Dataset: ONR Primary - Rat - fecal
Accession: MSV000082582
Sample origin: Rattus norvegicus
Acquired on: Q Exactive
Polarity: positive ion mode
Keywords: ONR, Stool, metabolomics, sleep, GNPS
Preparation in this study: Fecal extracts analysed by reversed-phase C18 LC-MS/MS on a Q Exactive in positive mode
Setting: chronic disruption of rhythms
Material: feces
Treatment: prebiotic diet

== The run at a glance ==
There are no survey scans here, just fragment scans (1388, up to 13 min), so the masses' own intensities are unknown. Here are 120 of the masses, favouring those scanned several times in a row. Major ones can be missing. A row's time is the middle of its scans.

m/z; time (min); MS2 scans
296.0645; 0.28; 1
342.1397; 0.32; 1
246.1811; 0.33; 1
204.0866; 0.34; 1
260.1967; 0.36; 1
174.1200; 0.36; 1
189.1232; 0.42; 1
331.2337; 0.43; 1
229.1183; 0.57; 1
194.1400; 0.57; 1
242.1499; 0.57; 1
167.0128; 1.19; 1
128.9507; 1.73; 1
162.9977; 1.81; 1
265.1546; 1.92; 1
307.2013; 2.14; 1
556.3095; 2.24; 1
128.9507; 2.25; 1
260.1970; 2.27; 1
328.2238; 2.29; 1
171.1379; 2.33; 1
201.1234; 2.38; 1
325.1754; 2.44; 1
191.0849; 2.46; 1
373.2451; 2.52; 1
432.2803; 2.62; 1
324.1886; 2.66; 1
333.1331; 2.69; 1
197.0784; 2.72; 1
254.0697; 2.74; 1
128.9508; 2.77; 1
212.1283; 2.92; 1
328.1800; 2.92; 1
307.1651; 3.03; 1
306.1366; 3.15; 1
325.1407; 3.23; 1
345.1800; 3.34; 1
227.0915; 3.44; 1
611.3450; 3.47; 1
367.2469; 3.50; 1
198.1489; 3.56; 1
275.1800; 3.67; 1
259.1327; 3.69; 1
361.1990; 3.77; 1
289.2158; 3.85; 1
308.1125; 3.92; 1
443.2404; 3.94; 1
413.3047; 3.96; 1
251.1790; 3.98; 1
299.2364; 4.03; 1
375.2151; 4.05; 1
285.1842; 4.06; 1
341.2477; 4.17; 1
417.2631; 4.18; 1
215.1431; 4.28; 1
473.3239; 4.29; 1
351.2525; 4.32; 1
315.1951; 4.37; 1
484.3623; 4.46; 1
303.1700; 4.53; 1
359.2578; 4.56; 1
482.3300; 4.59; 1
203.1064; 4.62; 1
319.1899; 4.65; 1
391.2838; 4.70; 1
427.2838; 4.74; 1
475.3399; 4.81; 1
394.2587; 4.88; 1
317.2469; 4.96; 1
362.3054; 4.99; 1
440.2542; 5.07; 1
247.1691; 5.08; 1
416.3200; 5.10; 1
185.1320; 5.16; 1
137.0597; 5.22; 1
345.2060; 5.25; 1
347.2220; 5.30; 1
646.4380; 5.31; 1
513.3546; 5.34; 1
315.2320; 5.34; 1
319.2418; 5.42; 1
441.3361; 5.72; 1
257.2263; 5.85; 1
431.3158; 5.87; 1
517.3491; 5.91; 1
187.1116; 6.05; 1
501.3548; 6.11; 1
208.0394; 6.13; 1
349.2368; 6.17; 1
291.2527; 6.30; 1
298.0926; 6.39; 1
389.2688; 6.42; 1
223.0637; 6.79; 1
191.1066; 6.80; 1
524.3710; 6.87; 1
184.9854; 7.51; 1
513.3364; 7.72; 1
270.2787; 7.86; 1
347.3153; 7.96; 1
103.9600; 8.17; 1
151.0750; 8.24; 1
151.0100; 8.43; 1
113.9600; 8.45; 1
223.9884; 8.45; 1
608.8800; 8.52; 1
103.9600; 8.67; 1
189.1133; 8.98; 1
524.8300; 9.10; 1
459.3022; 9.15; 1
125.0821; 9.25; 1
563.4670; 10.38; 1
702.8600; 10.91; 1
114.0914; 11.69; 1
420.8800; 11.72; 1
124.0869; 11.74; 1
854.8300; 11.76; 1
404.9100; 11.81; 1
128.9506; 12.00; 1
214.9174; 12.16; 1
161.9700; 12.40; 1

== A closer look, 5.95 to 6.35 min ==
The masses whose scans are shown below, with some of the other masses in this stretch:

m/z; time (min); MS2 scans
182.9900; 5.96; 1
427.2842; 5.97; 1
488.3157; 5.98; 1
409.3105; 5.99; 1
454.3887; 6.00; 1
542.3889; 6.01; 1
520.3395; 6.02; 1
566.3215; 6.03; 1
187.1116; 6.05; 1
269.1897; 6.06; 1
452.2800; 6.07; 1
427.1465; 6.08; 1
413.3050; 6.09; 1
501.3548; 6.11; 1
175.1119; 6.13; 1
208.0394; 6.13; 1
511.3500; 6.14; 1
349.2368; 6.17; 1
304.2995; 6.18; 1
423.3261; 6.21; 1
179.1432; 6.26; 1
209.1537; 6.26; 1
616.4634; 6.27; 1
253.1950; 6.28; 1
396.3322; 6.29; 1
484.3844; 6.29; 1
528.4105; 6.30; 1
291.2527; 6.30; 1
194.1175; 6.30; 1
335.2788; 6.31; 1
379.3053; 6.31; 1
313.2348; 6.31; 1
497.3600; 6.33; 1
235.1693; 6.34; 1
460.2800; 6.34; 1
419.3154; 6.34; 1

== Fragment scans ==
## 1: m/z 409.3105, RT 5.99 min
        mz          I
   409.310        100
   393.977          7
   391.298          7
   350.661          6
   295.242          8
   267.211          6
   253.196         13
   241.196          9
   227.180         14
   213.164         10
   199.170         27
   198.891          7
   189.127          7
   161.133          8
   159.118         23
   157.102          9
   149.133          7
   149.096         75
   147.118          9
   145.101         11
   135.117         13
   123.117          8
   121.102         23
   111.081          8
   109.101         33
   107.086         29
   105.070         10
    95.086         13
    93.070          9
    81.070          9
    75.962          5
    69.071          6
Tentative composition C28H41O2+. (p = 0.61).
Peak assignments:
  m/z 69.071 C5H9+
  m/z 81.070 C6H9+
  m/z 93.070 C7H9+
  m/z 95.086 C7H11+
  m/z 105.070 C8H9+
  m/z 107.086 C8H11+
  m/z 109.101 C8H13+
  m/z 111.081 C7H11O+
  m/z 121.102 C9H13+
  m/z 123.117 C9H15+
  m/z 135.117 C10H15+
  m/z 145.101 C11H13+
  m/z 147.118 C11H15+
  m/z 149.096 C10H13O+
  m/z 149.133 C11H17+
  m/z 159.118 C12H15+
  m/z 161.133 C12H17+
  m/z 199.170 C12H23O2+
  m/z 213.164 C16H21+
  m/z 227.180 C17H23+
  m/z 241.196 C18H25+
  m/z 253.196 C19H25+
  m/z 267.211 C20H27+
  m/z 295.242 C22H31+
  m/z 391.298 C28H39O+ loss of H2O
  m/z 409.310 precursor

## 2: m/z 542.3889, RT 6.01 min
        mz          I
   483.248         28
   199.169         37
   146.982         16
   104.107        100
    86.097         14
Ion formula C26H56NO10+; adduct and structure open. (p = 0.96). Likely class: Fatty Acyls.
Peak assignments:
  m/z 199.169 C12H23O2+

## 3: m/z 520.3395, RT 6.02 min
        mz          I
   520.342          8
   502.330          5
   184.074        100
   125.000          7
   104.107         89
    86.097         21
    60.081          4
lysophosphatidylcholine; LPC 18:2; C26H50NO7P; [M+H]+.
Peak assignments:
  m/z 60.081 C3H10N+
  m/z 86.097 C5H12N+
  m/z 104.107 C5H14NO+
  m/z 125.000 C2H6O4P+
  m/z 184.074 C5H15NO4P+
  m/z 502.330 C26H49NO6P+ loss of H2O
  m/z 520.342 precursor

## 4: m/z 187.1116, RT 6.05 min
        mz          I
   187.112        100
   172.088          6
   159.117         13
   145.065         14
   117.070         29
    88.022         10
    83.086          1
Ion formula C13H15O+; adduct and structure open. (p = 1.00).
Peak assignments:
  m/z 83.086 C6H11+
  m/z 117.070 C9H9+ loss of C4H6O
  m/z 145.065 C10H9O+ loss of C3H6
  m/z 159.117 C12H15+ loss of CO
  m/z 172.088 C12H12O+•
  m/z 187.112 precursor

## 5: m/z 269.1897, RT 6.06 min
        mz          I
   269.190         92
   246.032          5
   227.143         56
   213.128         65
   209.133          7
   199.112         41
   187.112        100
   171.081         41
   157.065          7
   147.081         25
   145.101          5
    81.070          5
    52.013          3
Ion formula C19H25O+; adduct and structure open. (p = 1.00). Likely class: Prenol lipids.
Peak assignments:
  m/z 81.070 C6H9+
  m/z 145.101 C11H13+
  m/z 147.081 C10H11O+
  m/z 157.065 C11H9O+
  m/z 171.081 C12H11O+ loss of C7H14
  m/z 187.112 C13H15O+ loss of C6H10
  m/z 199.112 C14H15O+ loss of C5H10
  m/z 209.133 C16H17+ loss of C3H8O
  m/z 213.128 C15H17O+ loss of C4H8
  m/z 227.143 C16H19O+ loss of C3H6
  m/z 269.190 precursor

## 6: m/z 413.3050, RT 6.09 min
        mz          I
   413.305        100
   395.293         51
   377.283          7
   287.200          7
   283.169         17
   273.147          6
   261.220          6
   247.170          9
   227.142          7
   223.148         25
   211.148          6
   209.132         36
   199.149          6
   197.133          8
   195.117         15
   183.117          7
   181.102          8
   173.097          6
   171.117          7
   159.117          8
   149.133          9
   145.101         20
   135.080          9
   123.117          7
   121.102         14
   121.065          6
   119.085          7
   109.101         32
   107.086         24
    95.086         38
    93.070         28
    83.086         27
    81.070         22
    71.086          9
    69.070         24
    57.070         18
Ion formula C27H41O3+; adduct and structure open. (p = 1.00).
Peak assignments:
  m/z 57.070 C4H9+
  m/z 69.070 C5H9+
  m/z 71.086 C5H11+
  m/z 81.070 C6H9+
  m/z 83.086 C6H11+
  m/z 93.070 C7H9+
  m/z 95.086 C7H11+
  m/z 107.086 C8H11+
  m/z 109.101 C8H13+
  m/z 119.085 C9H11+
  m/z 121.065 C8H9O+
  m/z 121.102 C9H13+
  m/z 123.117 C9H15+
  m/z 135.080 C9H11O+
  m/z 145.101 C11H13+
  m/z 149.133 C11H17+
  m/z 159.117 C12H15+
  m/z 171.117 C13H15+
  m/z 173.097 C12H13O+
  m/z 181.102 C14H13+
  m/z 183.117 C14H15+
  m/z 195.117 C15H15+
  m/z 197.133 C15H17+
  m/z 199.149 C15H19+
  m/z 209.132 C16H17+
  m/z 211.148 C16H19+
  m/z 223.148 C17H19+
  m/z 227.142 C16H19O+
  m/z 247.170 C16H23O2+
  m/z 283.169 C19H23O2+
  m/z 287.200 C19H27O2+
  m/z 377.283 C27H37O+ loss of 2 H2O
  m/z 395.293 C27H39O2+ loss of H2O
  m/z 413.305 precursor
Possible structures (probability):
  0.18 Calcipotriol, C=C1C(=CC=C2CCCC3(C)C2CCC3C(C)C=CC(O)C2CC2)CC(O)CC1O as [M+H]+
  0.06 CC(C)CCCC(C)C1CCC2(O)C3=CC(=O)C4(O)CC(O)C(O)CC4(C)C3CCC12C as [M+H-2H2O]+
  0.04 25-deoxyecdysone, CC(C)CCC(O)C(C)C1CCC2(O)C3=CC(=O)C4CC(O)C(O)CC4(C)C3CCC12C as [M+H-2H2O]+
  0.04 22-Deoxyecdysone, CC(CCCC(C)(C)O)C1CCC2(O)C3=CC(=O)C4CC(O)C(O)CC4(C)C3CCC12C as [M+H-2H2O]+
  0.68 none of these

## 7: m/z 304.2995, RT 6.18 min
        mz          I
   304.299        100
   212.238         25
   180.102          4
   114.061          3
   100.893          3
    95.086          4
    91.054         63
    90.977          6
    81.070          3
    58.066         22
Ion formula C21H38N+; adduct and structure open. (p = 1.00). Likely class: Benzene and substituted derivatives.
Peak assignments:
  m/z 58.066 C3H8N+
  m/z 81.070 C6H9+
  m/z 91.054 C7H7+
  m/z 95.086 C7H11+
  m/z 212.238 C14H30N+ loss of C7H8
  m/z 304.299 precursor

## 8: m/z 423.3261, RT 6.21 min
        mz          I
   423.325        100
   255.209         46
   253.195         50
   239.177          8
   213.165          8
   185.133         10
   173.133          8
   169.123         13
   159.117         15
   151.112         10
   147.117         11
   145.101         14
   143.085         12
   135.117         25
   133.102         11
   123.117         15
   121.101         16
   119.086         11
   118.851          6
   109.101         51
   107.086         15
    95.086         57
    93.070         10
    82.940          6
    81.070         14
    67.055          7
Tentative composition C29H43O2+. The call may need more than this one scan. (p = 0.81).
Peak assignments:
  m/z 67.055 C5H7+
  m/z 81.070 C6H9+
  m/z 93.070 C7H9+
  m/z 95.086 C7H11+
  m/z 107.086 C8H11+
  m/z 109.101 C8H13+
  m/z 119.086 C9H11+
  m/z 121.101 C9H13+
  m/z 123.117 C9H15+
  m/z 133.102 C10H13+
  m/z 135.117 C10H15+
  m/z 143.085 C11H11+
  m/z 145.101 C11H13+
  m/z 147.117 C11H15+
  m/z 151.112 C10H15O+
  m/z 159.117 C12H15+
  m/z 169.123 C10H17O2+
  m/z 173.133 C13H17+
  m/z 185.133 C14H17+
  m/z 213.165 C16H21+
  m/z 253.195 C19H25+
  m/z 423.325 precursor

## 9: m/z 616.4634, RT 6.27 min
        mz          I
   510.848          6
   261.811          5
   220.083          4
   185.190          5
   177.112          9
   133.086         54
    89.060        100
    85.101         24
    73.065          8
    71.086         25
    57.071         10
Ion C30H66NO11+, likely [M+NH4]+ of C30H62O11; structure open. (p = 0.97). Likely class: Organooxygen compounds.
Peak assignments:
  m/z 57.071 C4H9+
  m/z 71.086 C5H11+
  m/z 73.065 C4H9O+
  m/z 85.101 C6H13+
  m/z 89.060 C4H9O2+
  m/z 133.086 C6H13O3+
  m/z 177.112 C8H17O4+
  m/z 185.190 C12H25O+
Possible structures for C30H62O11 [M+NH4]+ (probability):
  0.46 CCCCCCCCCCOCCOCCOCCOCCOCCOCCOCCOCCOCCOCCO
  0.54 none of these

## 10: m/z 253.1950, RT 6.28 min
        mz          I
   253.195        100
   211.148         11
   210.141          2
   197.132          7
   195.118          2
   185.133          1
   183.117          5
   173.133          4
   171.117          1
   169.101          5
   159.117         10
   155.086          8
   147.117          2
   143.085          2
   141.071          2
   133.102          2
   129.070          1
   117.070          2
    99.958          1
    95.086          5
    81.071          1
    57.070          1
Ion formula C19H25+; adduct and structure open. May be an in-source fragment. (p = 1.00).
Peak assignments:
  m/z 57.070 C4H9+
  m/z 81.071 C6H9+
  m/z 95.086 C7H11+
  m/z 117.070 C9H9+
  m/z 129.070 C10H9+
  m/z 133.102 C10H13+
  m/z 141.071 C11H9+
  m/z 143.085 C11H11+
  m/z 147.117 C11H15+
  m/z 155.086 C12H11+ loss of C7H14
  m/z 159.117 C12H15+ loss of C7H10
  m/z 169.101 C13H13+ loss of C6H12
  m/z 171.117 C13H15+ loss of C6H10
  m/z 173.133 C13H17+ loss of C6H8
  m/z 183.117 C14H15+ loss of C5H10
  m/z 185.133 C14H17+ loss of C5H8
  m/z 195.118 C15H15+ loss of C4H10
  m/z 197.132 C15H17+ loss of C4H8
  m/z 210.141 C16H18+•
  m/z 211.148 C16H19+ loss of C3H6
  m/z 253.195 precursor

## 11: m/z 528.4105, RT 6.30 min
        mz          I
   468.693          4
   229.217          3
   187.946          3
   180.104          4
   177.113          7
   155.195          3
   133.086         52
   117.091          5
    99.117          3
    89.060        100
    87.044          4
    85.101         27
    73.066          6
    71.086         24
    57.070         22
Likely CCCCCCCCCCOCCOCCOCCOCCOCCOCCOCCOCCO or a close isomer (C26H54O9, [M+NH4]+). (p = 0.71). Likely class: Organooxygen compounds.
Peak assignments:
  m/z 57.070 C4H9+
  m/z 71.086 C5H11+
  m/z 73.066 C4H9O+
  m/z 85.101 C6H13+
  m/z 89.060 C4H9O2+
  m/z 117.091 C6H13O2+
  m/z 133.086 C6H13O3+
  m/z 177.113 C8H17O4+

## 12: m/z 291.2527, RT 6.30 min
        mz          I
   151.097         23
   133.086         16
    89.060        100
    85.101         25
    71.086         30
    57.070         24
Tentatively 2-[2-(2-decoxyethoxy)ethoxy]ethanol, CCCCCCCCCCOCCOCCOCCO or a related isomer (C16H34O4, [M+H]+). (p = 0.53). Likely class: Organooxygen compounds.
Peak assignments:
  m/z 57.070 C4H9+
  m/z 71.086 C5H11+
  m/z 85.101 C6H13+
  m/z 151.097 C6H15O4+

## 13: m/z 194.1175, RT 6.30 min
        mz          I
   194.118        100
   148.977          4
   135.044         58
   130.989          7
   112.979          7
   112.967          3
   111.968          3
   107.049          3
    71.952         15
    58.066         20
Ion C11H16NO2+, likely [M]+ of C11H16NO2; structure open. (p = 0.81).
Peak assignments:
  m/z 58.066 C3H8N+
  m/z 107.049 C7H7O+ loss of C4H9NO
  m/z 135.044 C8H7O2+ loss of C3H9N
  m/z 194.118 precursor
Possible structures for C11H16NO2 [M]+ (probability):
  0.48 (4-carboxyphenyl)methyl-trimethylazanium, C[N+](C)(C)Cc1ccc(C(=O)O)cc1
  0.03 (3-carboxyphenyl)methyl-trimethylazanium, C[N+](C)(C)Cc1cccc(C(=O)O)c1
  0.49 none of these

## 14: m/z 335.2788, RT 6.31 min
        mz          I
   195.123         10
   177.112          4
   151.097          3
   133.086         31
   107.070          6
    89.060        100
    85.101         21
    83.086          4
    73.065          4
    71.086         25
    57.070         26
Tentatively 2-[2-[2-(2-decoxyethoxy)ethoxy]ethoxy]ethanol, CCCCCCCCCCOCCOCCOCCOCCO or a related isomer (C18H38O5, [M+H]+). (p = 0.70). Likely class: Organooxygen compounds.
Peak assignments:
  m/z 57.070 C4H9+
  m/z 71.086 C5H11+
  m/z 85.101 C6H13+
  m/z 107.070 C4H11O3+
  m/z 195.123 C8H19O5+

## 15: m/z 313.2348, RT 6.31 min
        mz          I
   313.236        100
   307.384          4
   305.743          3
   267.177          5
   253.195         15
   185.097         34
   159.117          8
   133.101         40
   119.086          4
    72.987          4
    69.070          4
Appears at about the same time as scan 12, and together they fit one molecule, C16H34O4, as [M+H]+ there and [M+Na]+ here. So this ion is probably C16H34NaO4+.

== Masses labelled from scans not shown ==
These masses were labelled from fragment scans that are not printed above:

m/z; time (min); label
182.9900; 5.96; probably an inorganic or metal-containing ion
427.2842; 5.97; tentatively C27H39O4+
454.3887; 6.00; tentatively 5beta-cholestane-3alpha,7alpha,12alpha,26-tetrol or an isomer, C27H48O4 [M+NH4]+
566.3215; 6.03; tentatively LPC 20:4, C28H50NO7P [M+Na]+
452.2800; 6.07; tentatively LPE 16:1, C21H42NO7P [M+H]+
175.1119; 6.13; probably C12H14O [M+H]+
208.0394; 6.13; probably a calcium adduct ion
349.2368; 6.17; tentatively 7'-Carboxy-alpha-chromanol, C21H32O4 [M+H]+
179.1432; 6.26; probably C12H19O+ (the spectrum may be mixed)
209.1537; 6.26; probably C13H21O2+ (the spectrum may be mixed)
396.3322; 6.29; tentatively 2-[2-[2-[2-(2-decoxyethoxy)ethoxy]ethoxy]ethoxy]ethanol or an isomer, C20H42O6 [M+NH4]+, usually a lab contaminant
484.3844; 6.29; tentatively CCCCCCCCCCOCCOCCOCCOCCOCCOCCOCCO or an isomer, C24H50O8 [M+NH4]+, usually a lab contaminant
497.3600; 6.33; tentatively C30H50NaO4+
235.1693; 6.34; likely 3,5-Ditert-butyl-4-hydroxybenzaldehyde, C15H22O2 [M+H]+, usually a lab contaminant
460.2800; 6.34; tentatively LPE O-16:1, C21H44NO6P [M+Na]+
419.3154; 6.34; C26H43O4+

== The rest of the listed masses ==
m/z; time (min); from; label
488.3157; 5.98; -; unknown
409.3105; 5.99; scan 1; tentatively C28H41O2+
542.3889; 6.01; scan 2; C26H56NO10+
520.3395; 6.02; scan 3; LPC 18:2, C26H50NO7P [M+H]+
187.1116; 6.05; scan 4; C13H15O+
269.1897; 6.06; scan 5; C19H25O+
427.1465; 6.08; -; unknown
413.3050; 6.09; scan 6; C27H41O3+
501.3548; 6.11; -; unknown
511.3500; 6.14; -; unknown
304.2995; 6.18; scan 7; C21H38N+
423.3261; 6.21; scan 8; tentatively C29H43O2+
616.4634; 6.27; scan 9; probably C30H62O11 [M+NH4]+
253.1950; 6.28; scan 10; C19H25+
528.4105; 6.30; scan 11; likely CCCCCCCCCCOCCOCCOCCOCCOCCOCCOCCOCCO or an isomer, C26H54O9 [M+NH4]+, usually a lab contaminant
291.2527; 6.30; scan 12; tentatively 2-[2-(2-decoxyethoxy)ethoxy]ethanol or an isomer, C16H34O4 [M+H]+, usually a lab contaminant
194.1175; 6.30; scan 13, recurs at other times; probably C11H16NO2 [M]+ (perhaps background, or a peak's tail)
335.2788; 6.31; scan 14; tentatively 2-[2-[2-(2-decoxyethoxy)ethoxy]ethoxy]ethanol or an isomer, C18H38O5 [M+H]+, usually a lab contaminant
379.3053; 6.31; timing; probably [M+H]+ of the molecule that gives 396.3322 (C20H42O6), usually a lab contaminant
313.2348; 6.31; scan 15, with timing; probably [M+Na]+ of the molecule that gives 291.2527 (tentatively 2-[2-(2-decoxyethoxy)ethoxy]ethanol or an isomer), usually a lab contaminant

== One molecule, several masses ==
- At 6.29 min, 2 masses probably come from one molecule, tentatively 2-[2-[2-[2-(2-decoxyethoxy)ethoxy]ethoxy]ethoxy]ethanol or an isomer (C20H42O6), usually a lab contaminant: 396.3322 [M+NH4]+ and 379.3053 [M+H]+.
- At 6.30 min, 2 masses probably come from one molecule, tentatively 2-[2-(2-decoxyethoxy)ethoxy]ethanol or an isomer (C16H34O4), usually a lab contaminant: 291.2527 [M+H]+ and 313.2348 [M+Na]+.